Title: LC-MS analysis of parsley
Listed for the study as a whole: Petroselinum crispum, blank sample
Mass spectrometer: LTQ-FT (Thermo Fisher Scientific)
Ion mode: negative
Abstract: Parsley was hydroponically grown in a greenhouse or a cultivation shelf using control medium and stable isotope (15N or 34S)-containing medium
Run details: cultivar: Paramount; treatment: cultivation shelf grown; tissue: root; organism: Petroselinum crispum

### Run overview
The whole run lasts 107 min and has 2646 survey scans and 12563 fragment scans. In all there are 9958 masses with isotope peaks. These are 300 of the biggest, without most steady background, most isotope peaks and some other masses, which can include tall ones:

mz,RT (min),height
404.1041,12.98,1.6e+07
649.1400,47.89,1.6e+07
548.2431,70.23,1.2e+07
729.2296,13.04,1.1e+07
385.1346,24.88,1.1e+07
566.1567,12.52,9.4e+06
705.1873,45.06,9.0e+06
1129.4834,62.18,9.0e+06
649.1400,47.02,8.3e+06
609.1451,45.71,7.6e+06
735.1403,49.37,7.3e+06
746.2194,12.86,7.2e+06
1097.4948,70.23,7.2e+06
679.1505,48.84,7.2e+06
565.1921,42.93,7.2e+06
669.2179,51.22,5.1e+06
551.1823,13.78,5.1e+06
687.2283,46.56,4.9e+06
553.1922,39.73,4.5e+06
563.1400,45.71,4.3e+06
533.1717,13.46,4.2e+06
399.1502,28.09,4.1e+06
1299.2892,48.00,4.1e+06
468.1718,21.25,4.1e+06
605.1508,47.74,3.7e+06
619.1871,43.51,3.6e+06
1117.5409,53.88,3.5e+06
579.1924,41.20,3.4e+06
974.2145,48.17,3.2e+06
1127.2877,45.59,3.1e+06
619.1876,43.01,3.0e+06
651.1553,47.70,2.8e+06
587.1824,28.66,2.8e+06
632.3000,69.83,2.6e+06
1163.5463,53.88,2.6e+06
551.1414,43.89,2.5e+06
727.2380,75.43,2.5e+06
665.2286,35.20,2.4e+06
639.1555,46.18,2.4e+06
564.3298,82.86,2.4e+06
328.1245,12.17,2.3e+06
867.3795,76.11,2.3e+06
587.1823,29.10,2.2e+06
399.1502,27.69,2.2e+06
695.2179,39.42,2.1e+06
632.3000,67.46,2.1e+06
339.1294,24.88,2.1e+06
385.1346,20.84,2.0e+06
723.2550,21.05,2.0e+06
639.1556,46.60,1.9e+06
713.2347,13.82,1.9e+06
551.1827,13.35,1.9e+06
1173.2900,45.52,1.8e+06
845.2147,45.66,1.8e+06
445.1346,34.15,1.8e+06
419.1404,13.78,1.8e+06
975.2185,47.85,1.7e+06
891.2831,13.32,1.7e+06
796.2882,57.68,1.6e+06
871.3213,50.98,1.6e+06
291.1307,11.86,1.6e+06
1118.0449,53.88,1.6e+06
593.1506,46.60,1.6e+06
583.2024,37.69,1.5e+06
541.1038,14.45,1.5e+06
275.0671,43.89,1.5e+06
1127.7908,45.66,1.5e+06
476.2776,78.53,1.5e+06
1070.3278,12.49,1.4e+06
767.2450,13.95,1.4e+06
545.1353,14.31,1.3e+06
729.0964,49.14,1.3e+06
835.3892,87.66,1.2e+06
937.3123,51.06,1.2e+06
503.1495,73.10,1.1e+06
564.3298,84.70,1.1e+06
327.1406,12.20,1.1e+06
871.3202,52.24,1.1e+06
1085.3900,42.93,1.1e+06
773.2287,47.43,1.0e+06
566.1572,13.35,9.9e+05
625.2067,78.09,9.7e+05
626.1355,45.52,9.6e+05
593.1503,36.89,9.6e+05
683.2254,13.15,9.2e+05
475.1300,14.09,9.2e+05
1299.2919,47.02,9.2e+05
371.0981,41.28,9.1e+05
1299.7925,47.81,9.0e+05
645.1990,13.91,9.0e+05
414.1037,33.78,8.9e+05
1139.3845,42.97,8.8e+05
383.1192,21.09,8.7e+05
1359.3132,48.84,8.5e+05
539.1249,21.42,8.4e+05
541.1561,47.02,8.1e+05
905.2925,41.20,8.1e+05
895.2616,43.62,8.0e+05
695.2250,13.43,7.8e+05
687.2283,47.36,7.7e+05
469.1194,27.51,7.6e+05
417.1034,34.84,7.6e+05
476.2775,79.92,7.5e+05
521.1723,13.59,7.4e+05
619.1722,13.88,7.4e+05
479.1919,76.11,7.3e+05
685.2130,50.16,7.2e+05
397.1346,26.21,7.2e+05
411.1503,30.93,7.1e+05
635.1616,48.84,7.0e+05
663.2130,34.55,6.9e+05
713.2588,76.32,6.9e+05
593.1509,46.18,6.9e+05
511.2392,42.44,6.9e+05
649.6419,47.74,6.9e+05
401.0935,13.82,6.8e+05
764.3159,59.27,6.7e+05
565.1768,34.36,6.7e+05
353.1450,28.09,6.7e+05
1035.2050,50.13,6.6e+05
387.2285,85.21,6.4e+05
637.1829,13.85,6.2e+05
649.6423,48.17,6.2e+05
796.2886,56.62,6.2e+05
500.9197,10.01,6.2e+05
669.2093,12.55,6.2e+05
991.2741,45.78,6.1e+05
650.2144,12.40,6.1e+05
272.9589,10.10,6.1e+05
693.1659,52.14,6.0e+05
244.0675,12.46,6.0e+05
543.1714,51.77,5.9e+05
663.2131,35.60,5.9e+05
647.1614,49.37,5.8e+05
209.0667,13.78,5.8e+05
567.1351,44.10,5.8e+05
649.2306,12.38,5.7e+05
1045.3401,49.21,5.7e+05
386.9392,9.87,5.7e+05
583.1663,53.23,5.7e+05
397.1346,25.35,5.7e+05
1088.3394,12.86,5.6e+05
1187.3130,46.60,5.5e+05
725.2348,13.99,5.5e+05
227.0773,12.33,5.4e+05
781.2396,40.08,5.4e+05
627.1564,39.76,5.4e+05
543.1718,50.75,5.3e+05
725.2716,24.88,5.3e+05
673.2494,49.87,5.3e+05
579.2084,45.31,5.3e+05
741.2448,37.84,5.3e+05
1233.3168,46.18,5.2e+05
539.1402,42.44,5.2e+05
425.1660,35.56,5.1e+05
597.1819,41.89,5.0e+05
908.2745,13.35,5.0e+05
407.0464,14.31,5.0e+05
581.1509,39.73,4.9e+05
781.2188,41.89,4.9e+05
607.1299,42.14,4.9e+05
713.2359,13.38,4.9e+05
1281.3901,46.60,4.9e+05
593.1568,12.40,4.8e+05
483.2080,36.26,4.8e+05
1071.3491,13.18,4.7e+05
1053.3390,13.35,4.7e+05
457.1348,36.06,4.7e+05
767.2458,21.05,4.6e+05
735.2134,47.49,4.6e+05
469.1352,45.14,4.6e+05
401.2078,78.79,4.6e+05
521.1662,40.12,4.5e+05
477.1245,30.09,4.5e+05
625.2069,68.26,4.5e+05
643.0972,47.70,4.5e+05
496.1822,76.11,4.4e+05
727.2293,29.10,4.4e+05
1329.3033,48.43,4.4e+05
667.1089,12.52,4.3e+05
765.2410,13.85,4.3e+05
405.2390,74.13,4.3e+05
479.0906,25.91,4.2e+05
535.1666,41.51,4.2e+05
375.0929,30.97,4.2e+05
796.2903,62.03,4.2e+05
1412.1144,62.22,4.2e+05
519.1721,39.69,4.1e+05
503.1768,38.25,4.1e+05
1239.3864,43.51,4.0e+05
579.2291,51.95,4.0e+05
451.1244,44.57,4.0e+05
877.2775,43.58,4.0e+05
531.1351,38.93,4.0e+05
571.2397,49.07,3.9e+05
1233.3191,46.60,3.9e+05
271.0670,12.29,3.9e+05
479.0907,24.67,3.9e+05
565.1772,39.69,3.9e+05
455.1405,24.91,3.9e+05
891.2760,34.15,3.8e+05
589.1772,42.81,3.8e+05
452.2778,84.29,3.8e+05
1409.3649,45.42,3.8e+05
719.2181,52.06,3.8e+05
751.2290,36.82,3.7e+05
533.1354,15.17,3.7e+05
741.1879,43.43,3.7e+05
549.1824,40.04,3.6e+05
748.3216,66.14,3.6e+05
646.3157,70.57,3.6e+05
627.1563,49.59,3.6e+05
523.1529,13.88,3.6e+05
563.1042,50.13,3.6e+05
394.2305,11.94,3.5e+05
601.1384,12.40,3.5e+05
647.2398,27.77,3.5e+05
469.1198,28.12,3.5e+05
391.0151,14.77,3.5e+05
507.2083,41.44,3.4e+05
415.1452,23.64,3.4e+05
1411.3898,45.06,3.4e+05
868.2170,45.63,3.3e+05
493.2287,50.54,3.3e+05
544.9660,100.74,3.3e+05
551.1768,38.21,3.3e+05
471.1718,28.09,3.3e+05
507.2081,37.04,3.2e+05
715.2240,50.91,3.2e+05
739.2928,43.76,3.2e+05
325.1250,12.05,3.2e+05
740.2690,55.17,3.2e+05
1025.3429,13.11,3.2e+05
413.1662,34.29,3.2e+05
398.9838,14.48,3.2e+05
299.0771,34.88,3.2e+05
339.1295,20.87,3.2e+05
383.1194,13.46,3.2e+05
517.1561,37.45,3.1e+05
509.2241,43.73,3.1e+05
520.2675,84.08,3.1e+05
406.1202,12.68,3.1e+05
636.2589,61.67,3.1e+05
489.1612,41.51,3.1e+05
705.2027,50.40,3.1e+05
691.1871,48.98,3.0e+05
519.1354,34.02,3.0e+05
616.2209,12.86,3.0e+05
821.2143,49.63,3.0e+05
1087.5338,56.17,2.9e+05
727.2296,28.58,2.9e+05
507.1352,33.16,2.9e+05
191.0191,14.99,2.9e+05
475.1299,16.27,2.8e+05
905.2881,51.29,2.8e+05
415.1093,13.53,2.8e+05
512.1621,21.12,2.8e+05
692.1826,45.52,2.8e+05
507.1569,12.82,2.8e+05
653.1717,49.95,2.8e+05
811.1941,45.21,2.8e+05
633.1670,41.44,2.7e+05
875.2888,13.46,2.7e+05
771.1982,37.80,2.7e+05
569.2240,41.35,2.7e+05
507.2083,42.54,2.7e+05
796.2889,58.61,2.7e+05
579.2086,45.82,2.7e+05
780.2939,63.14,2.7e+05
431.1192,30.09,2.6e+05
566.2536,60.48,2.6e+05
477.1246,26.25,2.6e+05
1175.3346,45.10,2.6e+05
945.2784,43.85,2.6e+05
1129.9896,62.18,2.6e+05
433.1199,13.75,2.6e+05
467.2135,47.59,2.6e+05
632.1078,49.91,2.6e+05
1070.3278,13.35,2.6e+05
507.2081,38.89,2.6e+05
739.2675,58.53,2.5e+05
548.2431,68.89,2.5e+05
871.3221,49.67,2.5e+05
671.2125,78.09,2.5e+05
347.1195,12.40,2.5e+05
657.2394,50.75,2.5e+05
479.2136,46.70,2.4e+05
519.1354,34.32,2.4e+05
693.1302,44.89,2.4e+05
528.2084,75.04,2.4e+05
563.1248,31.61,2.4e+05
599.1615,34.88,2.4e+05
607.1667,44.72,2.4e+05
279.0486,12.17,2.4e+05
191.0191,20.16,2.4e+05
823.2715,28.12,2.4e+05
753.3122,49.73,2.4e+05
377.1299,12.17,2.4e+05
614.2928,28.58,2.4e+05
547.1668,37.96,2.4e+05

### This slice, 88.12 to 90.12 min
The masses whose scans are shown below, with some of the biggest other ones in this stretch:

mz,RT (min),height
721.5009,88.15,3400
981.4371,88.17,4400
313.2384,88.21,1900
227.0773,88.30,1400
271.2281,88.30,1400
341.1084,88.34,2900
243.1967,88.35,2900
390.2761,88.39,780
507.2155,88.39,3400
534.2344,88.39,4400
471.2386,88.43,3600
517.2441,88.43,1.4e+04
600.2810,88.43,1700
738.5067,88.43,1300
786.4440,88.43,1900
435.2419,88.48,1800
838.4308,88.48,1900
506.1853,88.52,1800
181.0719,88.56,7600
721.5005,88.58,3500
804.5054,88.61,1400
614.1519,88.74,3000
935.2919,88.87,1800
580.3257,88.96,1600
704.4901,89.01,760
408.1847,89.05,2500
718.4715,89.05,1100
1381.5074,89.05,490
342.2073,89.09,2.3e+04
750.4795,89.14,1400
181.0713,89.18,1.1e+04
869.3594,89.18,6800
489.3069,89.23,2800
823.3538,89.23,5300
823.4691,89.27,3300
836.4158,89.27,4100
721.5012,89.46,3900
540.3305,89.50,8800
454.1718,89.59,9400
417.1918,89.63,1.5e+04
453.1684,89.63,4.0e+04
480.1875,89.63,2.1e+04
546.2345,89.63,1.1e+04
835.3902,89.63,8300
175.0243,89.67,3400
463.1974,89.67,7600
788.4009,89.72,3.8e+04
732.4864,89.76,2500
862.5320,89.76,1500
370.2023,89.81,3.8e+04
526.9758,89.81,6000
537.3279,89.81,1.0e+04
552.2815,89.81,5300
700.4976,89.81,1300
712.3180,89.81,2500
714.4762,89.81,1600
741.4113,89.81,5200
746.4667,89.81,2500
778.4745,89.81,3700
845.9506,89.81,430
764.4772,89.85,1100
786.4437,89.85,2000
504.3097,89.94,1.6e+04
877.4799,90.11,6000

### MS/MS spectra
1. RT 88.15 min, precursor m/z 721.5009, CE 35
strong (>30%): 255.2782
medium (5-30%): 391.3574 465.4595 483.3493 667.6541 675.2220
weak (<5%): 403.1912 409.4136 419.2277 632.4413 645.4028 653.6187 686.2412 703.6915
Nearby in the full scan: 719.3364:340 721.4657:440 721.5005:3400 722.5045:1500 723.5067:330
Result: Tentative composition C38H74O10P-. Much of the strong signal is not assigned to this ion.

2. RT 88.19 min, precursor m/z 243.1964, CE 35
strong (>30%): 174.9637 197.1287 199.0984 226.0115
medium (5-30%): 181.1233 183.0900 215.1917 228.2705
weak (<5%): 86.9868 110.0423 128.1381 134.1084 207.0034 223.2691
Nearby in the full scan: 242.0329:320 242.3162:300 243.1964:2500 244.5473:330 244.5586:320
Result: Composition C14H27O3-; not identified further. Much of the strong signal is not assigned to this ion.

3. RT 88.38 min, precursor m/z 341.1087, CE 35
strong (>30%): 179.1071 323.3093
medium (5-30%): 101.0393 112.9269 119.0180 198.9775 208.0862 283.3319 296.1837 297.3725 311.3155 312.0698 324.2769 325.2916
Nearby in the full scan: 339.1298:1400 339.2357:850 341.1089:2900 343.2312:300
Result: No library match. Formula: undetermined.

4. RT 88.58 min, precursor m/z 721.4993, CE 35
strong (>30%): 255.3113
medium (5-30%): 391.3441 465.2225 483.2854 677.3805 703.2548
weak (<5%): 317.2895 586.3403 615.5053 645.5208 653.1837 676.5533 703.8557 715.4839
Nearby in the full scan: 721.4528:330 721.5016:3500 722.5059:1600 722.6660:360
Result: Tentative composition C38H74O10P-. This scan alone may not settle the call. Much of the strong signal is not assigned to this ion.

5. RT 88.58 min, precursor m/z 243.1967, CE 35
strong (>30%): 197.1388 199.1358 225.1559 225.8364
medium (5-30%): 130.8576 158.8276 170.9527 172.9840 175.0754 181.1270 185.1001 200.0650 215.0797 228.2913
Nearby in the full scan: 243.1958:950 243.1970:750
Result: Tentative composition C14H27O3-. Much of the strong signal is not assigned to this ion.

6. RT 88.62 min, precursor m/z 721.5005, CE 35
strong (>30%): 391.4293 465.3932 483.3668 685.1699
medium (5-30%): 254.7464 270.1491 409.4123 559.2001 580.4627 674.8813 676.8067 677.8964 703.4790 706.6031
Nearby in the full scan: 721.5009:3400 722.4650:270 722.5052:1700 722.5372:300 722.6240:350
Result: Tentative composition C38H74O10P-. This scan alone may not settle the call.

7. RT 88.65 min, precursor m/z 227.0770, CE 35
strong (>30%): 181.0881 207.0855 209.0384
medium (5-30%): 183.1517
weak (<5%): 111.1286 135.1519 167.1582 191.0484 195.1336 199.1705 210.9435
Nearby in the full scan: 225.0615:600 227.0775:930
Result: Tentative composition C7H15O8-. Another ion of the same compound would help confirm this. Much of the strong signal is not assigned to this ion.

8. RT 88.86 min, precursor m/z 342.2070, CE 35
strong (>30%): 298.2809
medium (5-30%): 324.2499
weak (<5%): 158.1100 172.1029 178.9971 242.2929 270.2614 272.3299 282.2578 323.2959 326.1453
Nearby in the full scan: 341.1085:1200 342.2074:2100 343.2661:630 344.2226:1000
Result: Tentative composition C21H28NO3-. This scan alone may not settle the call. Much of the strong signal is not assigned to this ion.

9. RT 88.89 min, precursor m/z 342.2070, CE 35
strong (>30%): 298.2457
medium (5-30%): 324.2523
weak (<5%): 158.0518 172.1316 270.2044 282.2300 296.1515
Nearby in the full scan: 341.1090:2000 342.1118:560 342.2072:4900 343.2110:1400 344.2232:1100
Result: Tentative composition C21H28NO3-. This scan alone may not settle the call. Much of the strong signal is not assigned to this ion.

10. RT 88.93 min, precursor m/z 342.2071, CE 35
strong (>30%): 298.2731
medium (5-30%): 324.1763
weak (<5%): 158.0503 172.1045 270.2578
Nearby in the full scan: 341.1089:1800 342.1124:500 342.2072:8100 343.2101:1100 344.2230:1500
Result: Tentative composition C21H28NO3-. This scan alone may not settle the call. Much of the strong signal is not assigned to this ion.

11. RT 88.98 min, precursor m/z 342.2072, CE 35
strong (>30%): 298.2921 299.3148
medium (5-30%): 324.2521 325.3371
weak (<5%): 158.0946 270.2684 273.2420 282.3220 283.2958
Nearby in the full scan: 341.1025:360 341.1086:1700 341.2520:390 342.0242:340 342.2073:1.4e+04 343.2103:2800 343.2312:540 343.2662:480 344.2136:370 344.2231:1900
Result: Tentative composition C21H28NO3-. This scan alone may not settle the call. Much of the strong signal is not assigned to this ion.

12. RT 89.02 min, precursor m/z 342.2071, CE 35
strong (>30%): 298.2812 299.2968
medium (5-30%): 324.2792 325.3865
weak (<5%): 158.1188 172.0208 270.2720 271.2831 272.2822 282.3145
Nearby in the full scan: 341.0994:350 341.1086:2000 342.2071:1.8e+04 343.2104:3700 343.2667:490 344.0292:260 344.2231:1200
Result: Tentative composition C21H28NO3-. This scan alone may not settle the call. Much of the strong signal is not assigned to this ion.

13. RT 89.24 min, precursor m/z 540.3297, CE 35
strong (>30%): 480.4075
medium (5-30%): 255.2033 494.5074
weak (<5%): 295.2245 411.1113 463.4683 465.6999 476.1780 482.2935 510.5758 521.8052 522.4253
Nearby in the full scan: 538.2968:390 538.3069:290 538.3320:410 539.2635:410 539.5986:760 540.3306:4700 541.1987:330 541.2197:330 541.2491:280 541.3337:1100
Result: Composition C25H51NO9P-; not identified further. This scan alone may not settle the call. Much of the strong signal is not assigned to this ion.

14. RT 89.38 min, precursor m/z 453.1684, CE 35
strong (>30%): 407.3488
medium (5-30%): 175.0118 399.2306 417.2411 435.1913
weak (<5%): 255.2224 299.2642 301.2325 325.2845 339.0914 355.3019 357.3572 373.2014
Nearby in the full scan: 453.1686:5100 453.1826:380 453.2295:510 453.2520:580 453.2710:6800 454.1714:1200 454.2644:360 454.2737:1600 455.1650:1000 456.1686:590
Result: Tentative composition C23H30ClO7-. Another ion of the same compound would help confirm this. Much of the strong signal is not assigned to this ion. The spectrum may be mixed.

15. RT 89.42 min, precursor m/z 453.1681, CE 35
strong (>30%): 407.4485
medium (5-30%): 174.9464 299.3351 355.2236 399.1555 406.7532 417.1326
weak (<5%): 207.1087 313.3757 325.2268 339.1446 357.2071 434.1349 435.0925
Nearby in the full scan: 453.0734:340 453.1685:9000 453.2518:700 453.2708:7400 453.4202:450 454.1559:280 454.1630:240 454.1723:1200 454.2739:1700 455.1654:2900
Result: Tentative composition C23H30ClO7-. Another ion of the same compound would help confirm this. Much of the strong signal is not assigned to this ion.

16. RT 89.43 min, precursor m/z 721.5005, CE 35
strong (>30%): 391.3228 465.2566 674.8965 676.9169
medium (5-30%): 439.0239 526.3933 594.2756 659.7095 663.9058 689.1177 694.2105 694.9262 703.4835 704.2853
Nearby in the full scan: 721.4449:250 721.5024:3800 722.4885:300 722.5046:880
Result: Tentative composition C38H74O10P-. Much of the strong signal is not assigned to this ion.

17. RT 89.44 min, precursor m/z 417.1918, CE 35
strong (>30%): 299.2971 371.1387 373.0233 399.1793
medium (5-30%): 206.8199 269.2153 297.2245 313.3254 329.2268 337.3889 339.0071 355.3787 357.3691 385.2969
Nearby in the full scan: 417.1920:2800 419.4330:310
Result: Elutes with scan 14, and the two masses fit one molecule, C23H30O7, as [M+Cl]- there and [M-H]- here. That would make the ion C23H29O7-.

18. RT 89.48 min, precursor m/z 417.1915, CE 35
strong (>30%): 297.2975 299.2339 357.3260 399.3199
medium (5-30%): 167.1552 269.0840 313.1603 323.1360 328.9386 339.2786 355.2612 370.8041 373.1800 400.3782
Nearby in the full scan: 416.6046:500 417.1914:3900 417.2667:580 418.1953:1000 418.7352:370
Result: Appears at about the same time as scan 14, and together they fit one molecule, C23H30O7, as [M+Cl]- there and [M-H]- here. The ion is then C23H29O7-.

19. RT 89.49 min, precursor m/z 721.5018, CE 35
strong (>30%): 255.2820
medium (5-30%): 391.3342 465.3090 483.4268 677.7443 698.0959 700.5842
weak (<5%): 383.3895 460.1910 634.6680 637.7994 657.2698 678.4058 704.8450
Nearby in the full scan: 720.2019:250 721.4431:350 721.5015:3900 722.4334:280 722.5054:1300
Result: Tentative composition C38H74O10P-. This scan alone may not settle the call. Much of the strong signal is not assigned to this ion.

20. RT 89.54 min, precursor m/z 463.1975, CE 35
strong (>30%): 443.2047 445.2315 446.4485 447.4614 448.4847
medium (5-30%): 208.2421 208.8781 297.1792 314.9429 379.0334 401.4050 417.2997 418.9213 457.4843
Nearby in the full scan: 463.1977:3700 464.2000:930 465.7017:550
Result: Appears at about the same time as scan 14, and the two masses fit one molecule, C23H30O7, as [M+Cl]- there and [M+HCOO]- here. So this ion is probably C24H31O9-.

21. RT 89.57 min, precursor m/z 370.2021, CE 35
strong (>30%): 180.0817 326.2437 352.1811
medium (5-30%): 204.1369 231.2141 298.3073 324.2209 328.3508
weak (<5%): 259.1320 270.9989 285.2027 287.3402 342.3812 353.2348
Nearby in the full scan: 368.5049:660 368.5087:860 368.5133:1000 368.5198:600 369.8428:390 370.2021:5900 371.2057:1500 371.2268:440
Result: Tentative composition C22H28NO4-. (p = 0.85).
Peaks:
  180.0817: C13H10N-

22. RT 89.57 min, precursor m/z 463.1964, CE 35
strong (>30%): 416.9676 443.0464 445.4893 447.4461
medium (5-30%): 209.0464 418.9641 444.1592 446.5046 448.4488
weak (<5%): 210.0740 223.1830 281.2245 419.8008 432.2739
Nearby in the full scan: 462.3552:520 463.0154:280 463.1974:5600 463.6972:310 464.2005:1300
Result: Elutes with scan 14, and together they fit one molecule, C23H30O7, as [M+Cl]- there and [M+HCOO]- here. So this ion is probably C24H31O9-.

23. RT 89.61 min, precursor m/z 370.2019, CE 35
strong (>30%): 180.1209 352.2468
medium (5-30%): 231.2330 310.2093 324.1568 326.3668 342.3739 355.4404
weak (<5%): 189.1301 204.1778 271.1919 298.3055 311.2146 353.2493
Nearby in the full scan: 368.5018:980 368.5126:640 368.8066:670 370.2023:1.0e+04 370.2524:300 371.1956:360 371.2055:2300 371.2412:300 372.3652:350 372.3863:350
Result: Tentative composition C22H28NO4-. Much of the strong signal is not assigned to this ion.

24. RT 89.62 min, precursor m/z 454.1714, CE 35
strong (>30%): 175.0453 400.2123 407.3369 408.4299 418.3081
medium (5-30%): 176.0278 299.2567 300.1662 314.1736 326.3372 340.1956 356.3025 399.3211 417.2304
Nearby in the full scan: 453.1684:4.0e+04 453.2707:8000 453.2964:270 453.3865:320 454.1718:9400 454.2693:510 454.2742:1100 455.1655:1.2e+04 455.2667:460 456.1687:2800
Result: Tentative composition C23H30ClO7-. What was isolated is the M+1 isotope of that ion.

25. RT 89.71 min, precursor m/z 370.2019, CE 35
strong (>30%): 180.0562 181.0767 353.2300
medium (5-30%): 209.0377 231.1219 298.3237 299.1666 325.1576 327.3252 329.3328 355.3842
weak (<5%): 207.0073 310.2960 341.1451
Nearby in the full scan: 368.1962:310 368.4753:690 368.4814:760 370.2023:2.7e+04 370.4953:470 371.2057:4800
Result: Tentative composition C22H28NO4-. This scan alone may not settle the call. Much of the strong signal is not assigned to this ion.

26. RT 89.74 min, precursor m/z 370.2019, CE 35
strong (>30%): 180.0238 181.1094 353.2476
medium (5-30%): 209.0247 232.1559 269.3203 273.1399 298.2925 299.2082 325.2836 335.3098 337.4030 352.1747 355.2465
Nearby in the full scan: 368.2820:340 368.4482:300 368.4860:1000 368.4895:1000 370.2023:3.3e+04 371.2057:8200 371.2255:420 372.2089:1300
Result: Tentative composition C22H28NO4-. Much of the strong signal is not assigned to this ion.

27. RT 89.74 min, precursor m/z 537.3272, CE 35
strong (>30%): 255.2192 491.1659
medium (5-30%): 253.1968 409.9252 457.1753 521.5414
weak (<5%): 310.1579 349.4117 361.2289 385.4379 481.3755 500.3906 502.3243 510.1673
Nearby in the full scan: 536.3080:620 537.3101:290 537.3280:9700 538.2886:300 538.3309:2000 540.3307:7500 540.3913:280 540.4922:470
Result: Tentative composition C26H49O11-. This scan alone may not settle the call. Much of the strong signal is not assigned to this ion.

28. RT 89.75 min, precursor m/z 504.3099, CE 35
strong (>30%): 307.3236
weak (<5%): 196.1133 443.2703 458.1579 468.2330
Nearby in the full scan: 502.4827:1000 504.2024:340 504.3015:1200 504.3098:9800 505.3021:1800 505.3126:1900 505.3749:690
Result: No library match. Tentative formulas, best first: C25H47NO7P- 0.72. If right, neutral C25H48NO7P, [M-H]-.

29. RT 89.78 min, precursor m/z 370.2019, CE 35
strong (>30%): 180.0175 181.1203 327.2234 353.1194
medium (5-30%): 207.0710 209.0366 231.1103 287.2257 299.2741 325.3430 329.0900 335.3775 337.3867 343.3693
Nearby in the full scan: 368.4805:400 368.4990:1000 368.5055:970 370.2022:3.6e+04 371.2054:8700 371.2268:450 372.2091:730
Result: Tentative composition C22H28NO4-. This scan alone may not settle the call. Much of the strong signal is not assigned to this ion.

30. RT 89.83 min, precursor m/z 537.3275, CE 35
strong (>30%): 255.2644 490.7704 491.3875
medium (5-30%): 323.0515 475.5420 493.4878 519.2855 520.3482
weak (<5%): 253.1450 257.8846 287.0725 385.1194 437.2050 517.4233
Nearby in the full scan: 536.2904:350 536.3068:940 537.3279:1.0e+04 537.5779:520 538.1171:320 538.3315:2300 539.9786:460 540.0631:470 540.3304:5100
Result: Tentative composition C26H49O11-. This scan alone may not settle the call. Much of the strong signal is not assigned to this ion.

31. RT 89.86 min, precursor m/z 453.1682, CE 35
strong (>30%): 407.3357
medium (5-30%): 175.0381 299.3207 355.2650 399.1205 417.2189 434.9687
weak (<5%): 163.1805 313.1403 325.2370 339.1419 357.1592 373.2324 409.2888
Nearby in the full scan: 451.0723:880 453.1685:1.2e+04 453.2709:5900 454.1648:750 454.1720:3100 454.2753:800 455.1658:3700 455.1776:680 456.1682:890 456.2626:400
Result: Tentative composition C23H30ClO7-. This scan alone may not settle the call. Much of the strong signal is not assigned to this ion.

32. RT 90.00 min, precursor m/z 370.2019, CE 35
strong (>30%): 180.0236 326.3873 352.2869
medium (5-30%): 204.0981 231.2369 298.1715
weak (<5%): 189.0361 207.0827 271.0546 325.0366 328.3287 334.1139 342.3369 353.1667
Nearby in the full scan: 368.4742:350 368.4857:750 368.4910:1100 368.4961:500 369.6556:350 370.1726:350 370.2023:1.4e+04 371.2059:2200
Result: Tentative composition C22H28NO4-. This scan alone may not settle the call. Much of the strong signal is not assigned to this ion.

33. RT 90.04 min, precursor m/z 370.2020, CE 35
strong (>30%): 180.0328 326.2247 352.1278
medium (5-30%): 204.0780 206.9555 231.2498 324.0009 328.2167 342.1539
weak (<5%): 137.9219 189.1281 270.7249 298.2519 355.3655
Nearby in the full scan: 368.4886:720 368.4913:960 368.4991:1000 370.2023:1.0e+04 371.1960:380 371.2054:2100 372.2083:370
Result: Tentative composition C22H28NO4-. This scan alone may not settle the call. Much of the strong signal is not assigned to this ion.

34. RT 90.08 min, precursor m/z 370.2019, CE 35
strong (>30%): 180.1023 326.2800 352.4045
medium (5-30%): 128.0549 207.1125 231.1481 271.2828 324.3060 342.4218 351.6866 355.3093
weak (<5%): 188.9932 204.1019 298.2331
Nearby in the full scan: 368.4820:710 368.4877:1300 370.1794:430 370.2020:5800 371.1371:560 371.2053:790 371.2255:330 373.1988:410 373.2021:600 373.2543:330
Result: Tentative composition C22H28NO4-. Much of the strong signal is not assigned to this ion.

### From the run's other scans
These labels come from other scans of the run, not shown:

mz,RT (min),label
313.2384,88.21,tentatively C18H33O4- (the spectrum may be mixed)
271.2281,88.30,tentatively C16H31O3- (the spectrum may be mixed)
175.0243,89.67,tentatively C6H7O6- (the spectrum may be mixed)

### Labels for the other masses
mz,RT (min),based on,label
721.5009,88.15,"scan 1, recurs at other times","tentatively C38H74O10P- (the spectrum may be mixed) (perhaps background, or a peak's tail)"
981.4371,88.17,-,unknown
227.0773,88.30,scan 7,tentatively C7H15O8- (the spectrum may be mixed)
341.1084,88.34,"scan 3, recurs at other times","unknown (perhaps background, or a peak's tail)"
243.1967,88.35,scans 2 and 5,probably C14H27O3- (the spectrum may be mixed)
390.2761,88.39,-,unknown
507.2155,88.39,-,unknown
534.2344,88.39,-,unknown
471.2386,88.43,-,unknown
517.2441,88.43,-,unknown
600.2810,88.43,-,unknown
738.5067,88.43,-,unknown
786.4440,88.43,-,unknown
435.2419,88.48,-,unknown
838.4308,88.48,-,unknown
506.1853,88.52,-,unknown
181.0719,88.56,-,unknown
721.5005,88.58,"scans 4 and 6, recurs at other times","tentatively C38H74O10P- (the spectrum may be mixed) (perhaps background, or a peak's tail)"
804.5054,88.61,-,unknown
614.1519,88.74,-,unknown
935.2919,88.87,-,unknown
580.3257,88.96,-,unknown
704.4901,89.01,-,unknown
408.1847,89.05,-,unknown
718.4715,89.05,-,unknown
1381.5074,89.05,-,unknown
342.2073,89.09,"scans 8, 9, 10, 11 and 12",tentatively C21H28NO3- (the spectrum may be mixed)
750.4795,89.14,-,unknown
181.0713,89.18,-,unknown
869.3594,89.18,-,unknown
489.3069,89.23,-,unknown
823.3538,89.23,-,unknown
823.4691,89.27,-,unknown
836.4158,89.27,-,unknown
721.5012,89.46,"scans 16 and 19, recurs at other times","tentatively C38H74O10P- (the spectrum may be mixed) (perhaps background, or a peak's tail)"
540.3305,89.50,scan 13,probably C25H51NO9P- (the spectrum may be mixed)
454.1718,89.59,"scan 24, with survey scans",probably an isotope peak of 453.1684
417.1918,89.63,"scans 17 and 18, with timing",probably [M-H]- of the molecule that gives 453.1684 (tentatively C23H30O7)
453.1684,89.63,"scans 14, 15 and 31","tentatively C23H30ClO7- (the spectrum may be mixed), which with 417.1918, 463.1974, 480.1875 and 835.3902 fits [M+Cl]- of C23H30O7"
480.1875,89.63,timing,probably [M+NO3]- of the molecule that gives 453.1684 (tentatively C23H30O7)
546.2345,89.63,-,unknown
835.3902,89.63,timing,probably [2M-H]- of the molecule that gives 453.1684 (tentatively C23H30O7)
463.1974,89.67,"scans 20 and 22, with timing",probably [M+HCOO]- of the molecule that gives 453.1684 (tentatively C23H30O7)
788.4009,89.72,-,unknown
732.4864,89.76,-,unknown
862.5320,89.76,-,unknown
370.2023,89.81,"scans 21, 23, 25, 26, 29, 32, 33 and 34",tentatively C22H28NO4-
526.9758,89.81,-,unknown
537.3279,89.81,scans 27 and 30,tentatively C26H49O11- (the spectrum may be mixed)
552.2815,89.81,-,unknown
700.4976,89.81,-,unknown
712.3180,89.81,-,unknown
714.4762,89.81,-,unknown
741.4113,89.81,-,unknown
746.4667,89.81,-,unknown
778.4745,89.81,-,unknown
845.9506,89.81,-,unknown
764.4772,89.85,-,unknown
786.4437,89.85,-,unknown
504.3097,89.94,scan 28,unknown
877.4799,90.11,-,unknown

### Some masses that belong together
- At 89.63 min, 5 masses probably come from one molecule, C23H30O7: 453.1684 [M+Cl]-, 417.1918 [M-H]-, 463.1974 [M+HCOO]-, 480.1875 [M+NO3]- and 835.3902 [2M-H]-.